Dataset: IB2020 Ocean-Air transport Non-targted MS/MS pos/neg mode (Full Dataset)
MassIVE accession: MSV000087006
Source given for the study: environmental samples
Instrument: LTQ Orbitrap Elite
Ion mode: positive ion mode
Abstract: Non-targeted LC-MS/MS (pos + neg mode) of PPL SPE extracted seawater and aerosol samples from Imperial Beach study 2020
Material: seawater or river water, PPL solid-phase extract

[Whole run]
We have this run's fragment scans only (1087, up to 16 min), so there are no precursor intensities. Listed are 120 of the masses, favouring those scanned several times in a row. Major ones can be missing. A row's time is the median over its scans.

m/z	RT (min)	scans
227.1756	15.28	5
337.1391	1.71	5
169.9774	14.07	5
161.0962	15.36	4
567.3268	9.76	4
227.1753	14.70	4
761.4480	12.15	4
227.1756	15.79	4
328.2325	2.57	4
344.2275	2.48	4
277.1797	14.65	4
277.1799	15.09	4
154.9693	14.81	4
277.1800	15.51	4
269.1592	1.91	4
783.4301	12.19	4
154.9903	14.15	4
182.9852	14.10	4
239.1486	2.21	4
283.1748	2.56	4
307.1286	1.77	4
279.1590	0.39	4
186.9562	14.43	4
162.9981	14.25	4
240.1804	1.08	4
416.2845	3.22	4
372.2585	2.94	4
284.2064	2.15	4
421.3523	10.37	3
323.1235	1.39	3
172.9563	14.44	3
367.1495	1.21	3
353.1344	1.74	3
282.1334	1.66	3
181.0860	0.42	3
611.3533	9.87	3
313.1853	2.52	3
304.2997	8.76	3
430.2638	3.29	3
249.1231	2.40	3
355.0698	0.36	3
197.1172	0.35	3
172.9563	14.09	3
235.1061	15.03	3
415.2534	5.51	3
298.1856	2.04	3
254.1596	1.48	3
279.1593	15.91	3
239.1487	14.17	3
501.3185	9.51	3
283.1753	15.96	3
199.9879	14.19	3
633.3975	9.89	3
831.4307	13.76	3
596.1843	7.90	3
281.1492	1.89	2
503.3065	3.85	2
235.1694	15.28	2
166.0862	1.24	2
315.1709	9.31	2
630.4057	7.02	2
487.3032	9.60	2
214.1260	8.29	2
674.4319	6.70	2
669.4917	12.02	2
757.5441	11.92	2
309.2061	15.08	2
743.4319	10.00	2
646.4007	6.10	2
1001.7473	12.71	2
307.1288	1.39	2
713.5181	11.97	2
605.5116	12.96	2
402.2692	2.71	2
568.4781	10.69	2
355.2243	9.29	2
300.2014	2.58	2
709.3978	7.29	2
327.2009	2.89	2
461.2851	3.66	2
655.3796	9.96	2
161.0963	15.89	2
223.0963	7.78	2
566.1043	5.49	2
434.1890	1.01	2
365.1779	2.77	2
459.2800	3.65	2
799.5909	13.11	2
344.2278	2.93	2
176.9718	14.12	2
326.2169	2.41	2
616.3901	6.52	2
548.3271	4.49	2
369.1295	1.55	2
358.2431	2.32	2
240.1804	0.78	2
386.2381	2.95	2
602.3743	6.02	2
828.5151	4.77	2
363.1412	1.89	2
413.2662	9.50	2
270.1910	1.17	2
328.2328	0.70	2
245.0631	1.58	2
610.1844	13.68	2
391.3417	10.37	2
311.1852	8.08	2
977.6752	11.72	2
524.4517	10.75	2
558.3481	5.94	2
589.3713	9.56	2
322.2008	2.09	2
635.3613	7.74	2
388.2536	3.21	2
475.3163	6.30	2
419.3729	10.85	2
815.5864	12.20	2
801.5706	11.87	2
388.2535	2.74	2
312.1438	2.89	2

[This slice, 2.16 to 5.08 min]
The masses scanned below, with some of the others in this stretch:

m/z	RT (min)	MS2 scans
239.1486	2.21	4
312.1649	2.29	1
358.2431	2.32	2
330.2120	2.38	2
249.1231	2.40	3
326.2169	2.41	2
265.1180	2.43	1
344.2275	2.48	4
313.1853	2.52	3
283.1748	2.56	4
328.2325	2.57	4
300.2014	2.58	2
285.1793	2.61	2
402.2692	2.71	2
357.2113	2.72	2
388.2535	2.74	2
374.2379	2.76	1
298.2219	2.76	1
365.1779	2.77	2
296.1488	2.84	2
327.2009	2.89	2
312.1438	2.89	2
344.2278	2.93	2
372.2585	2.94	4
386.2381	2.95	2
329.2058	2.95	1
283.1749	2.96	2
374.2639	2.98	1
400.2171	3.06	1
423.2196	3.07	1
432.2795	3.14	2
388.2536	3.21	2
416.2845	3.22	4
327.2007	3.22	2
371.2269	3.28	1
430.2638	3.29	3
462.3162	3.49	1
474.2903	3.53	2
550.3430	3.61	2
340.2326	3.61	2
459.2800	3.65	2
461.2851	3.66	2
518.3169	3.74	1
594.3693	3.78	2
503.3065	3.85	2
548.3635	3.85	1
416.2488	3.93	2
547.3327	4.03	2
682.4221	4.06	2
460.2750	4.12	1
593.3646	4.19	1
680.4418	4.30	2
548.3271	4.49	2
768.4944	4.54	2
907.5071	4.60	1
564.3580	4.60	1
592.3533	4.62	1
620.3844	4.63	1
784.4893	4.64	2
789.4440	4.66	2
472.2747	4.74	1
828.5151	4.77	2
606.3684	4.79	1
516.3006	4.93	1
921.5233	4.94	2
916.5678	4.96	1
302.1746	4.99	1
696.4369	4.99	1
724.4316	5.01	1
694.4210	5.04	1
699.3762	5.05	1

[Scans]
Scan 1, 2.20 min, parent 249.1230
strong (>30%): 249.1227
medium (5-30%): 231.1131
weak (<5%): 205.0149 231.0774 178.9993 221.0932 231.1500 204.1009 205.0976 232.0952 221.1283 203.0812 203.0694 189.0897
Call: Composition C13H17N2O3+; not identified further. A better scan would help confirm this.

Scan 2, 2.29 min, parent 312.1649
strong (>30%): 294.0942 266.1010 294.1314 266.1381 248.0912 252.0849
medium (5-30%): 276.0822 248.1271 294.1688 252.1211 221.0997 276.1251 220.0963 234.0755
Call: Tentative composition C12H26NO8+. A better scan would help confirm this.

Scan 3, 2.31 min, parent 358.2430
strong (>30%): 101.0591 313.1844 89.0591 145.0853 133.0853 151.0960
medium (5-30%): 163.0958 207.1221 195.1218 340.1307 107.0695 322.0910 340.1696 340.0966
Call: Assigned product ions: 313.1844 C13H29O8+, 145.0853 C7H13O3+, 101.0591 C5H9O2+, 89.0591 C4H9O2+. Likely formula C15H32O8 ([M+NH4]+, ion C15H36NO8+). Estimated probability 0.85.

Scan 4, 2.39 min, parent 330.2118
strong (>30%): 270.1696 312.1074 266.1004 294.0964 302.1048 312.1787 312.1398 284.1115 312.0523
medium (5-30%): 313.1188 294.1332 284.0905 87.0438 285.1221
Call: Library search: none. No formula scored well. By mass alone: 87.0438 C4H7O2+.

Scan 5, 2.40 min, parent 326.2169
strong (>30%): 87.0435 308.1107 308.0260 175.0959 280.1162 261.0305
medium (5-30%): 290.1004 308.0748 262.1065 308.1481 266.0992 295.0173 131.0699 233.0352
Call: Assigned ions: 175.0959 C8H15O4+, 131.0699 C6H11O3+, 87.0435 C4H7O2+. Likely formula C14H28O7 ([M+NH4]+, ion C14H32NO7+).

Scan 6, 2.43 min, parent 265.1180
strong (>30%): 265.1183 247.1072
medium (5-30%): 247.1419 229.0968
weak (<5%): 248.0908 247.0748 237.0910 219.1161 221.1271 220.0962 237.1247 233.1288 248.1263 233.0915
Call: Likely formula C13H16N2O4 ([M+H]+, ion C13H17N2O4+). Estimated probability 0.72.

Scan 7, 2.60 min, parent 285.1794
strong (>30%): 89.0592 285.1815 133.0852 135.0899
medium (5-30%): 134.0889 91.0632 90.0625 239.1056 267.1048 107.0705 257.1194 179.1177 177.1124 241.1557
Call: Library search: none. No formula scored well. By mass alone: 89.0592 C4H9O2+. Often a marker: 89.0592 (polyethylene glycol unit); isomers are possible.

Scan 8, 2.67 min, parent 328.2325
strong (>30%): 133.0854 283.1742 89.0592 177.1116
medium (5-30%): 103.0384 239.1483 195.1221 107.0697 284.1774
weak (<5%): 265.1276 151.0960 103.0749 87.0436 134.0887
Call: Fragment formulas: 283.1742 C12H27O7+, 177.1116 C8H17O4+, 103.0384 C4H7O3+, 89.0592 C4H9O2+. Tentatively CCOCCOCCOCCOCCOCCOCCO (C14H30O7, [M+NH4]+). Estimated probability 0.61. Likely class: Organooxygen compounds.
Candidates for C14H30O7 [M+NH4]+, with the chance of each: CCOCCOCCOCCOCCOCCOCCO, p=0.61 | not listed, p=0.39

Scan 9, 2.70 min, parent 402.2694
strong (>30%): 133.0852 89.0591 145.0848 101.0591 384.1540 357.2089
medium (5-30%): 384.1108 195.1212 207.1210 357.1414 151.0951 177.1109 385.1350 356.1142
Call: Fragments: 145.0848 C7H13O3+, 101.0591 C5H9O2+, 89.0591 C4H9O2+. Likely formula C17H36O9 ([M+NH4]+, ion C17H40NO9+). Estimated probability 0.86.

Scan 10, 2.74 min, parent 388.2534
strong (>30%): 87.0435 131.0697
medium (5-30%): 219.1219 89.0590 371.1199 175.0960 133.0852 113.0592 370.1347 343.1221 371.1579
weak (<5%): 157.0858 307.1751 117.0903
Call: Assigned ions: 131.0697 C6H11O3+, 89.0590 C4H9O2+, 87.0435 C4H7O2+. [M+NH4]+ of C16H34O9; a weak lead is Octaethylene glycol, OCCOCCOCCOCCOCCOCCOCCOCCO or something close to it. Estimated probability 0.64. Likely class: Organooxygen compounds.
Candidates for C16H34O9 [M+NH4]+, with the chance of each: Octaethylene glycol, OCCOCCOCCOCCOCCOCCOCCOCCO, p=0.44 | not listed, p=0.56

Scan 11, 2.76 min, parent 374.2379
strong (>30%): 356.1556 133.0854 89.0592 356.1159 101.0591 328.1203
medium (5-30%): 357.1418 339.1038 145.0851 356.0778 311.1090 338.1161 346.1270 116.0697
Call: Composition C15H36NO9+; not identified further. A better scan would help confirm this.

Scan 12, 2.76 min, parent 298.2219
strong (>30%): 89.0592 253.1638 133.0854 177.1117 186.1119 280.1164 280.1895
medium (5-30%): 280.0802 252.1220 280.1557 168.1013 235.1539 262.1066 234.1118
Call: Tentative composition C13H32NO6+. A better scan would help confirm this.

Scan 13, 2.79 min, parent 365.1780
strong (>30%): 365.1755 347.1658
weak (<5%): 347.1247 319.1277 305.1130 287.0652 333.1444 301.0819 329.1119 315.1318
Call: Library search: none. Formula candidates: C20H29O4S+ 0.70. If right, neutral C20H28O4S, [M+H]+. Precursor loses H2O to 347.1658.

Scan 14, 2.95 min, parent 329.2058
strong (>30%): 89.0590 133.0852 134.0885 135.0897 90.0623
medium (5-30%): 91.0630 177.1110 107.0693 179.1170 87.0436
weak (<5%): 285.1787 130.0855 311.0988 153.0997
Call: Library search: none. No formula scored well. By mass alone: 107.0693 C4H11O3+, 89.0590 C4H9O2+, 87.0436 C4H7O2+. Often a marker: 89.0590 (polyethylene glycol unit); isomers are possible.

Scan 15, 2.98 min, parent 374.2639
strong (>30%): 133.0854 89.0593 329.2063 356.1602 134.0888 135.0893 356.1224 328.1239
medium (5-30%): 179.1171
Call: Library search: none. No formula scored well. By mass alone: 89.0593 C4H9O2+. Often a marker: 89.0593 (polyethylene glycol unit); isomers are possible.

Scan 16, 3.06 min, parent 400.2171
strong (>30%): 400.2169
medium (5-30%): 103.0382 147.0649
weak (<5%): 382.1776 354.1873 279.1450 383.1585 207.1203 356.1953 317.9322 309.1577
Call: Peaks explained: 147.0649 C6H11O4+, 103.0382 C4H7O3+. Tentative composition C16H34NO10+. Estimated probability 0.74.

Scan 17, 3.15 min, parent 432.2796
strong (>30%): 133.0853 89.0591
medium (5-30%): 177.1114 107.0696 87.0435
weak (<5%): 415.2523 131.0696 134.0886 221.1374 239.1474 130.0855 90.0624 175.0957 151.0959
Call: [M+NH4]+ of C18H38O10, probably Nonaethylene glycol, OCCOCCOCCOCCOCCOCCOCCOCCOCCO. Estimated probability 0.88.
Candidates for C18H38O10 [M+NH4]+, with the chance of each: Nonaethylene glycol, OCCOCCOCCOCCOCCOCCOCCOCCOCCO, p=0.88 | not listed, p=0.12

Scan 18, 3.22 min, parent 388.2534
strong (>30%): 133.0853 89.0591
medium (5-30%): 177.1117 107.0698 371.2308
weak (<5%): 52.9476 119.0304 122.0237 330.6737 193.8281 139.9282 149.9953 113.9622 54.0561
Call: [M+NH4]+ of C16H34O9, probably Octaethylene glycol, OCCOCCOCCOCCOCCOCCOCCOCCO. Estimated probability 0.88. Likely class: Organooxygen compounds.
Candidates for C16H34O9 [M+NH4]+, with the chance of each: Octaethylene glycol, OCCOCCOCCOCCOCCOCCOCCOCCO, p=0.88 | not listed, p=0.12

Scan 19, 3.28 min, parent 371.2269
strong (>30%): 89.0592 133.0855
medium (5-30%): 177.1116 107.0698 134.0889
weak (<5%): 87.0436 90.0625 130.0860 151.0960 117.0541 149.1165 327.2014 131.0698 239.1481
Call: Comes out with scan 18, and the two masses fit one molecule, C16H34O9, as [M+NH4]+ there and [M+H]+ here. Tentatively Octaethylene glycol, OCCOCCOCCOCCOCCOCCOCCOCCO (C16H34O9, [M+H]+). Estimated probability 0.57. Likely class: Organooxygen compounds.
Candidates for C16H34O9 [M+H]+, with the chance of each: Octaethylene glycol, OCCOCCOCCOCCOCCOCCOCCOCCO, p=0.57 | not listed, p=0.43

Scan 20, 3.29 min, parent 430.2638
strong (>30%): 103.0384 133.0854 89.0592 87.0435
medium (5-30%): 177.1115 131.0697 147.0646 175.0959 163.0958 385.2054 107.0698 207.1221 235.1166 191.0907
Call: Tentatively CCOC(=O)COCCOCCOCCOCCOCCOCCOCCO (C18H36O10, [M+NH4]+). Estimated probability 0.69. Likely class: Carboxylic acids and derivatives.
Candidates for C18H36O10 [M+NH4]+, with the chance of each: CCOC(=O)COCCOCCOCCOCCOCCOCCOCCO, p=0.69 | COC(=O)CCOCCOCCOCCOCCOCCOCCOCCO, p=0.05 | not listed, p=0.26

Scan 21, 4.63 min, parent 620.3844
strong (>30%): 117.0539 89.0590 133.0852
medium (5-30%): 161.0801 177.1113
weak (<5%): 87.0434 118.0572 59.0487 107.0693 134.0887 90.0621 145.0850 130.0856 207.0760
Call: Assigned ions: 177.1113 C8H17O4+, 161.0801 C7H13O4+, 117.0539 C5H9O3+, 89.0590 C4H9O2+, 87.0434 C4H7O2+, 59.0487 C3H7O+. Likely formula C27H54O14 ([M+NH4]+, ion C27H58NO14+). Estimated probability 0.99. Likely class: Carboxylic acids and derivatives.
Candidates for C27H54O14 [M+NH4]+, with the chance of each: CCOCCOCCOCCOCCOCCOCCOCCOCCOCCOCCOCCOCC(=O)OC, p=0.42 | not listed, p=0.58

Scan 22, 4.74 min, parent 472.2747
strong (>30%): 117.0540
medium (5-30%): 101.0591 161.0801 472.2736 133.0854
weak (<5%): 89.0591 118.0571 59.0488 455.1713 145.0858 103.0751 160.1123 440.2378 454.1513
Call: Peaks explained: 117.0540 C5H9O3+, 101.0591 C5H9O2+. Likely formula C20H38O11 ([M+NH4]+, ion C20H42NO11+). Estimated probability 0.91.
Candidates for C20H38O11 [M+NH4]+, with the chance of each: CCOC(=O)CCOCCOCCOCCOCCOCCOCCOCC(=O)OC, p=0.10 | COC(=O)COCCOCCOCCOCCOCCOCCOCCOCC(C)=O (in silico), p=0.05 | COC(=O)CCCOCCOCCOCCOCCOCCOCCOCC(=O)OC (in silico), p=0.03 | not listed, p=0.82

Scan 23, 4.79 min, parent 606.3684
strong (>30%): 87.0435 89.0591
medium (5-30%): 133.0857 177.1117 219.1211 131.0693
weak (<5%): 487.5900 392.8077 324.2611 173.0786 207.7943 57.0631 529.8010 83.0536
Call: Likely formula C26H52O14 ([M+NH4]+, ion C26H56NO14+). Estimated probability 0.98. Likely class: Carboxylic acids and derivatives.
Candidates for C26H52O14 [M+NH4]+, with the chance of each: CC(=O)OCCOCCOCCOCCOCCOCCOCCOCCOCCOCCOCCOCCO (in silico), p=0.23 | not listed, p=0.77

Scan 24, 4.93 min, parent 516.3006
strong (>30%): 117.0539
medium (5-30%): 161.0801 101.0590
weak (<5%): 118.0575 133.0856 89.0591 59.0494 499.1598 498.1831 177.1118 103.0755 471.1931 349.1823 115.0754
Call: Likely formula C22H42O12 ([M+NH4]+, ion C22H46NO12+). Estimated probability 0.96.
Candidates for C22H42O12 [M+NH4]+, with the chance of each: CCOC(=O)CCOCCOCCOCCOCCOCCOCCOCCOCC(=O)OC, p=0.06 | COC(=O)COCCOCCOCCOCCOCCOCCOCCOCCOCC(C)=O (in silico), p=0.05 | COC(=O)CCCOCCOCCOCCOCCOCCOCCOCCOCC(=O)OC (in silico), p=0.03 | not listed, p=0.86

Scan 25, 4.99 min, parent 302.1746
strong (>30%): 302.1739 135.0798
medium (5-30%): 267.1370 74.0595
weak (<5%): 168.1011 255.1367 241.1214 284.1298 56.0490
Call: Composition C18H24NO3+; not identified further. Estimated probability 1.00. Likely class: Benzene and substituted derivatives.

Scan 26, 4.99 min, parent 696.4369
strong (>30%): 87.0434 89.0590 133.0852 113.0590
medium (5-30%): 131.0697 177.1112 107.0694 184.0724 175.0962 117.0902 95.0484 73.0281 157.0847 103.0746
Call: Tentatively HO-PEG15-OH, OCCOCCOCCOCCOCCOCCOCCOCCOCCOCCOCCOCCOCCOCCOCCO (C30H62O16, [M+NH4]+). Estimated probability 0.53.
Candidates for C30H62O16 [M+NH4]+, with the chance of each: HO-PEG15-OH, OCCOCCOCCOCCOCCOCCOCCOCCOCCOCCOCCOCCOCCOCCOCCO, p=0.53 | COC(COCCOCCOCCOCCOCCOCCOCCOCCOCCOCCOCCOCCOCCO)OC (in silico), p=0.03 | not listed, p=0.44

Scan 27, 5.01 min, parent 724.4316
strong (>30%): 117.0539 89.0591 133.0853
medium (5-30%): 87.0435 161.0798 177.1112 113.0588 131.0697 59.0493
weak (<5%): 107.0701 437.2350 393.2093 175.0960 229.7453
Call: Likely formula C31H62O17 ([M+NH4]+, ion C31H66NO17+). Estimated probability 0.96. Likely class: Carboxylic acids and derivatives.
Candidates for C31H62O17 [M+NH4]+, with the chance of each: COC(=O)COCCOCCOCCOCCOCCOCCOCCOCCOCCOCCOCCOCCOCCOCCO, p=0.44 | O=C(O)CCOCCOCCOCCOCCOCCOCCOCCOCCOCCOCCOCCOCCOCCOCCO, p=0.09 | not listed, p=0.47

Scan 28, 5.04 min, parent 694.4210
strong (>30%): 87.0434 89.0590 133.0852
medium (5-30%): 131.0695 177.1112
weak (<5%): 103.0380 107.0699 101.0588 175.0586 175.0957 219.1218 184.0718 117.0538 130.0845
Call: Fragments: 177.1112 C8H17O4+, 131.0695 C6H11O3+, 103.0380 C4H7O3+, 89.0590 C4H9O2+, 87.0434 C4H7O2+. Likely formula C30H60O16 ([M+NH4]+, ion C30H64NO16+). Estimated probability 0.97. Likely class: Organooxygen compounds.
Candidates for C30H60O16 [M+NH4]+, with the chance of each: CC(=O)OCCOCCOCCOCCOCCOCCOCCOCCOCCOCCOCCOCCOCCOCCO (in silico), p=0.18 | not listed, p=0.82

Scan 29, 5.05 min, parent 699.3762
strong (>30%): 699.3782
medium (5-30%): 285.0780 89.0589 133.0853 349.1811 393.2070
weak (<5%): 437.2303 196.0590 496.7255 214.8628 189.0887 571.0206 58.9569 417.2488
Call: Elutes with scan 28, and the two masses fit one molecule, C30H60O16, as [M+NH4]+ there and [M+Na]+ here. So this ion is probably C30H60NaO16+.

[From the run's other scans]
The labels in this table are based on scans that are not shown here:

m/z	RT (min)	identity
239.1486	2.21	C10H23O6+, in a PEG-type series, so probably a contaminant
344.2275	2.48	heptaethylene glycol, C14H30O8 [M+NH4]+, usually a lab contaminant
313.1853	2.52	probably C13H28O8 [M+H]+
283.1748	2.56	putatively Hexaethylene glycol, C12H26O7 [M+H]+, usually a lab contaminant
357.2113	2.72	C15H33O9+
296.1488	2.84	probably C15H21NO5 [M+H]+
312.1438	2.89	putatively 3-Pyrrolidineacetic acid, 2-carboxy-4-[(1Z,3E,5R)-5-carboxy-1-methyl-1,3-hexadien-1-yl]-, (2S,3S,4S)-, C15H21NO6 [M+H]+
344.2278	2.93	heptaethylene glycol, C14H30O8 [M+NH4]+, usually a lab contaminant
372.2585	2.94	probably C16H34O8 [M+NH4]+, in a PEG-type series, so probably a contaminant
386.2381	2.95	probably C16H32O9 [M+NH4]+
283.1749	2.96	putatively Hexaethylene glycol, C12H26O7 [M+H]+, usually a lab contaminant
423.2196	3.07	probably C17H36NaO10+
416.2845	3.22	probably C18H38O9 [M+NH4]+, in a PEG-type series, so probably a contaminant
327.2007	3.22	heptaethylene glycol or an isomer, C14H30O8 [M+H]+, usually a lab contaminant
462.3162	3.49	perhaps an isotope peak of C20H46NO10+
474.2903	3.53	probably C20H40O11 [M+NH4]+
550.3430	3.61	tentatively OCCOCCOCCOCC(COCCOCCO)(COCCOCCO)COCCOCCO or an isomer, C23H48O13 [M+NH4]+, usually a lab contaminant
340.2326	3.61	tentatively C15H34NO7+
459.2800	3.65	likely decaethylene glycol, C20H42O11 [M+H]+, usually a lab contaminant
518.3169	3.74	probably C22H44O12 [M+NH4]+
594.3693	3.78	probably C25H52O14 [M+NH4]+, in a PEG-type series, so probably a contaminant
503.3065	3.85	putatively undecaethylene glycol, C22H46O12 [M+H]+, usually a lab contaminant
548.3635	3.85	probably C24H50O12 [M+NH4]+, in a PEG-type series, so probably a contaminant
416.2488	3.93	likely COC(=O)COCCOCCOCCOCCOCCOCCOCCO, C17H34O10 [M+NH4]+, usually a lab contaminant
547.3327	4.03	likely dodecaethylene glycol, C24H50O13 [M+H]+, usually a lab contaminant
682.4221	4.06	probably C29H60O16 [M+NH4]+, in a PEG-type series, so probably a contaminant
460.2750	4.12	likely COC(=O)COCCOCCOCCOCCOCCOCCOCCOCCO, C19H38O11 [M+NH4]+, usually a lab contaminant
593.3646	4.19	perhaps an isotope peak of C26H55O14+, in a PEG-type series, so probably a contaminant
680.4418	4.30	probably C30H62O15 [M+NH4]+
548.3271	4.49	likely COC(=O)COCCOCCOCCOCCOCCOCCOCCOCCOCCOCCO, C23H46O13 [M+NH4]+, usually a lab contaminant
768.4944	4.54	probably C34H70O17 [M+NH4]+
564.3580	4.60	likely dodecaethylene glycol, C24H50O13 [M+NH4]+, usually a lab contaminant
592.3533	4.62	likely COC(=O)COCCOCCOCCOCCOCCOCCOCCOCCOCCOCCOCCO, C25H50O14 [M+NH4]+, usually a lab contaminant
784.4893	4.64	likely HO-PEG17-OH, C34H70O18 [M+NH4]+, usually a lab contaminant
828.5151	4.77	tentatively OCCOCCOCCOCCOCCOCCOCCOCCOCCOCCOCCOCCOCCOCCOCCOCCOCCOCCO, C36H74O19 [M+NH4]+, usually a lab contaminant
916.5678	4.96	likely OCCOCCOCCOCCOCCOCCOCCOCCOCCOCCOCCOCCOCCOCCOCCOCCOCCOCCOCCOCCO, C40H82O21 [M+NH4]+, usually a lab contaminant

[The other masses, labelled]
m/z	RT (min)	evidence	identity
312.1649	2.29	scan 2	tentatively C12H26NO8+
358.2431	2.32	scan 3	probably C15H32O8 [M+NH4]+
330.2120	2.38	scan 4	unlabelled
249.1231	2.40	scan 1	probably C13H17N2O3+
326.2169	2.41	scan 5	probably C14H28O7 [M+NH4]+
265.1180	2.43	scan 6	probably C13H16N2O4 [M+H]+
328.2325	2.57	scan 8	tentatively CCOCCOCCOCCOCCOCCOCCO, C14H30O7 [M+NH4]+, usually a lab contaminant
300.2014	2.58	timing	probably [M+NH4]+ of the molecule that gives 283.1748 (putatively Hexaethylene glycol), usually a lab contaminant
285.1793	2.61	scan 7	unlabelled
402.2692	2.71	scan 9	probably C17H36O9 [M+NH4]+
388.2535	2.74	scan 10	tentatively Octaethylene glycol or an isomer, C16H34O9 [M+NH4]+, usually a lab contaminant
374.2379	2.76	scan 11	probably C15H36NO9+
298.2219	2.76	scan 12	tentatively C13H32NO6+
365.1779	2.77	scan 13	unlabelled
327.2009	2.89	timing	probably [M+H]+ of the molecule that gives 344.2278 (heptaethylene glycol), usually a lab contaminant
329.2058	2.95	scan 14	unlabelled
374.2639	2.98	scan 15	unlabelled
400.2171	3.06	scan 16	tentatively C16H34NO10+
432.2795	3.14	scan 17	likely Nonaethylene glycol, C18H38O10 [M+NH4]+, usually a lab contaminant
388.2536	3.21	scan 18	likely Octaethylene glycol, C16H34O9 [M+NH4]+, usually a lab contaminant
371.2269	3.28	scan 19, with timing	probably [M+H]+ of the molecule that gives 388.2536 (likely Octaethylene glycol), usually a lab contaminant
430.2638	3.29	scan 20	tentatively CCOC(=O)COCCOCCOCCOCCOCCOCCOCCO, C18H36O10 [M+NH4]+, usually a lab contaminant
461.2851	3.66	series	probably an ethoxylated polymer, in a series with steps of C2H4O
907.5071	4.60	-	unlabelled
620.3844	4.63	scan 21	probably C27H54O14 [M+NH4]+
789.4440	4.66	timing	probably [M+Na]+ of the molecule that gives 784.4893 (likely HO-PEG17-OH), usually a lab contaminant
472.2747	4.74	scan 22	probably C20H38O11 [M+NH4]+
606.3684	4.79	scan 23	probably C26H52O14 [M+NH4]+
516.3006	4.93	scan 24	probably C22H42O12 [M+NH4]+
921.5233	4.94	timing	probably [M+Na]+ of the molecule that gives 916.5678 (C40H82O21), usually a lab contaminant
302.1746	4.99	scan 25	C18H24NO3+
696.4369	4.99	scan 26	tentatively HO-PEG15-OH, C30H62O16 [M+NH4]+, usually a lab contaminant
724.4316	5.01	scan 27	probably C31H62O17 [M+NH4]+
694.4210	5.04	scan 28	probably C30H60O16 [M+NH4]+
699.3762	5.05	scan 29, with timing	probably [M+Na]+ of the molecule that gives 694.4210 (C30H60O16)

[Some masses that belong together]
- At 2.56 min, 2 masses probably come from one molecule, putatively Hexaethylene glycol (C12H26O7), usually a lab contaminant: 283.1748 [M+H]+ and 300.2014 [M+NH4]+.
- At 2.93 min, 2 masses probably come from one molecule, heptaethylene glycol (C14H30O8), usually a lab contaminant: 344.2278 [M+NH4]+ and 327.2009 [M+H]+.
- At 3.21 min, 2 masses probably come from one molecule, likely Octaethylene glycol (C16H34O9), usually a lab contaminant: 388.2536 [M+NH4]+ and 371.2269 [M+H]+.
- At 4.64 min, 2 masses probably come from one molecule, likely HO-PEG17-OH (C34H70O18), usually a lab contaminant: 784.4893 [M+NH4]+ and 789.4440 [M+Na]+.
- At 4.96 min, 2 masses probably come from one molecule, likely OCCOCCOCCOCCOCCOCCOCCOCCOCCOCCOCCOCCOCCOCCOCCOCCOCCOCCOCCOCCO (C40H82O21), usually a lab contaminant: 916.5678 [M+NH4]+ and 921.5233 [M+Na]+.
- At 5.04 min, 2 masses probably come from one molecule, C30H60O16: 694.4210 [M+NH4]+ and 699.3762 [M+Na]+.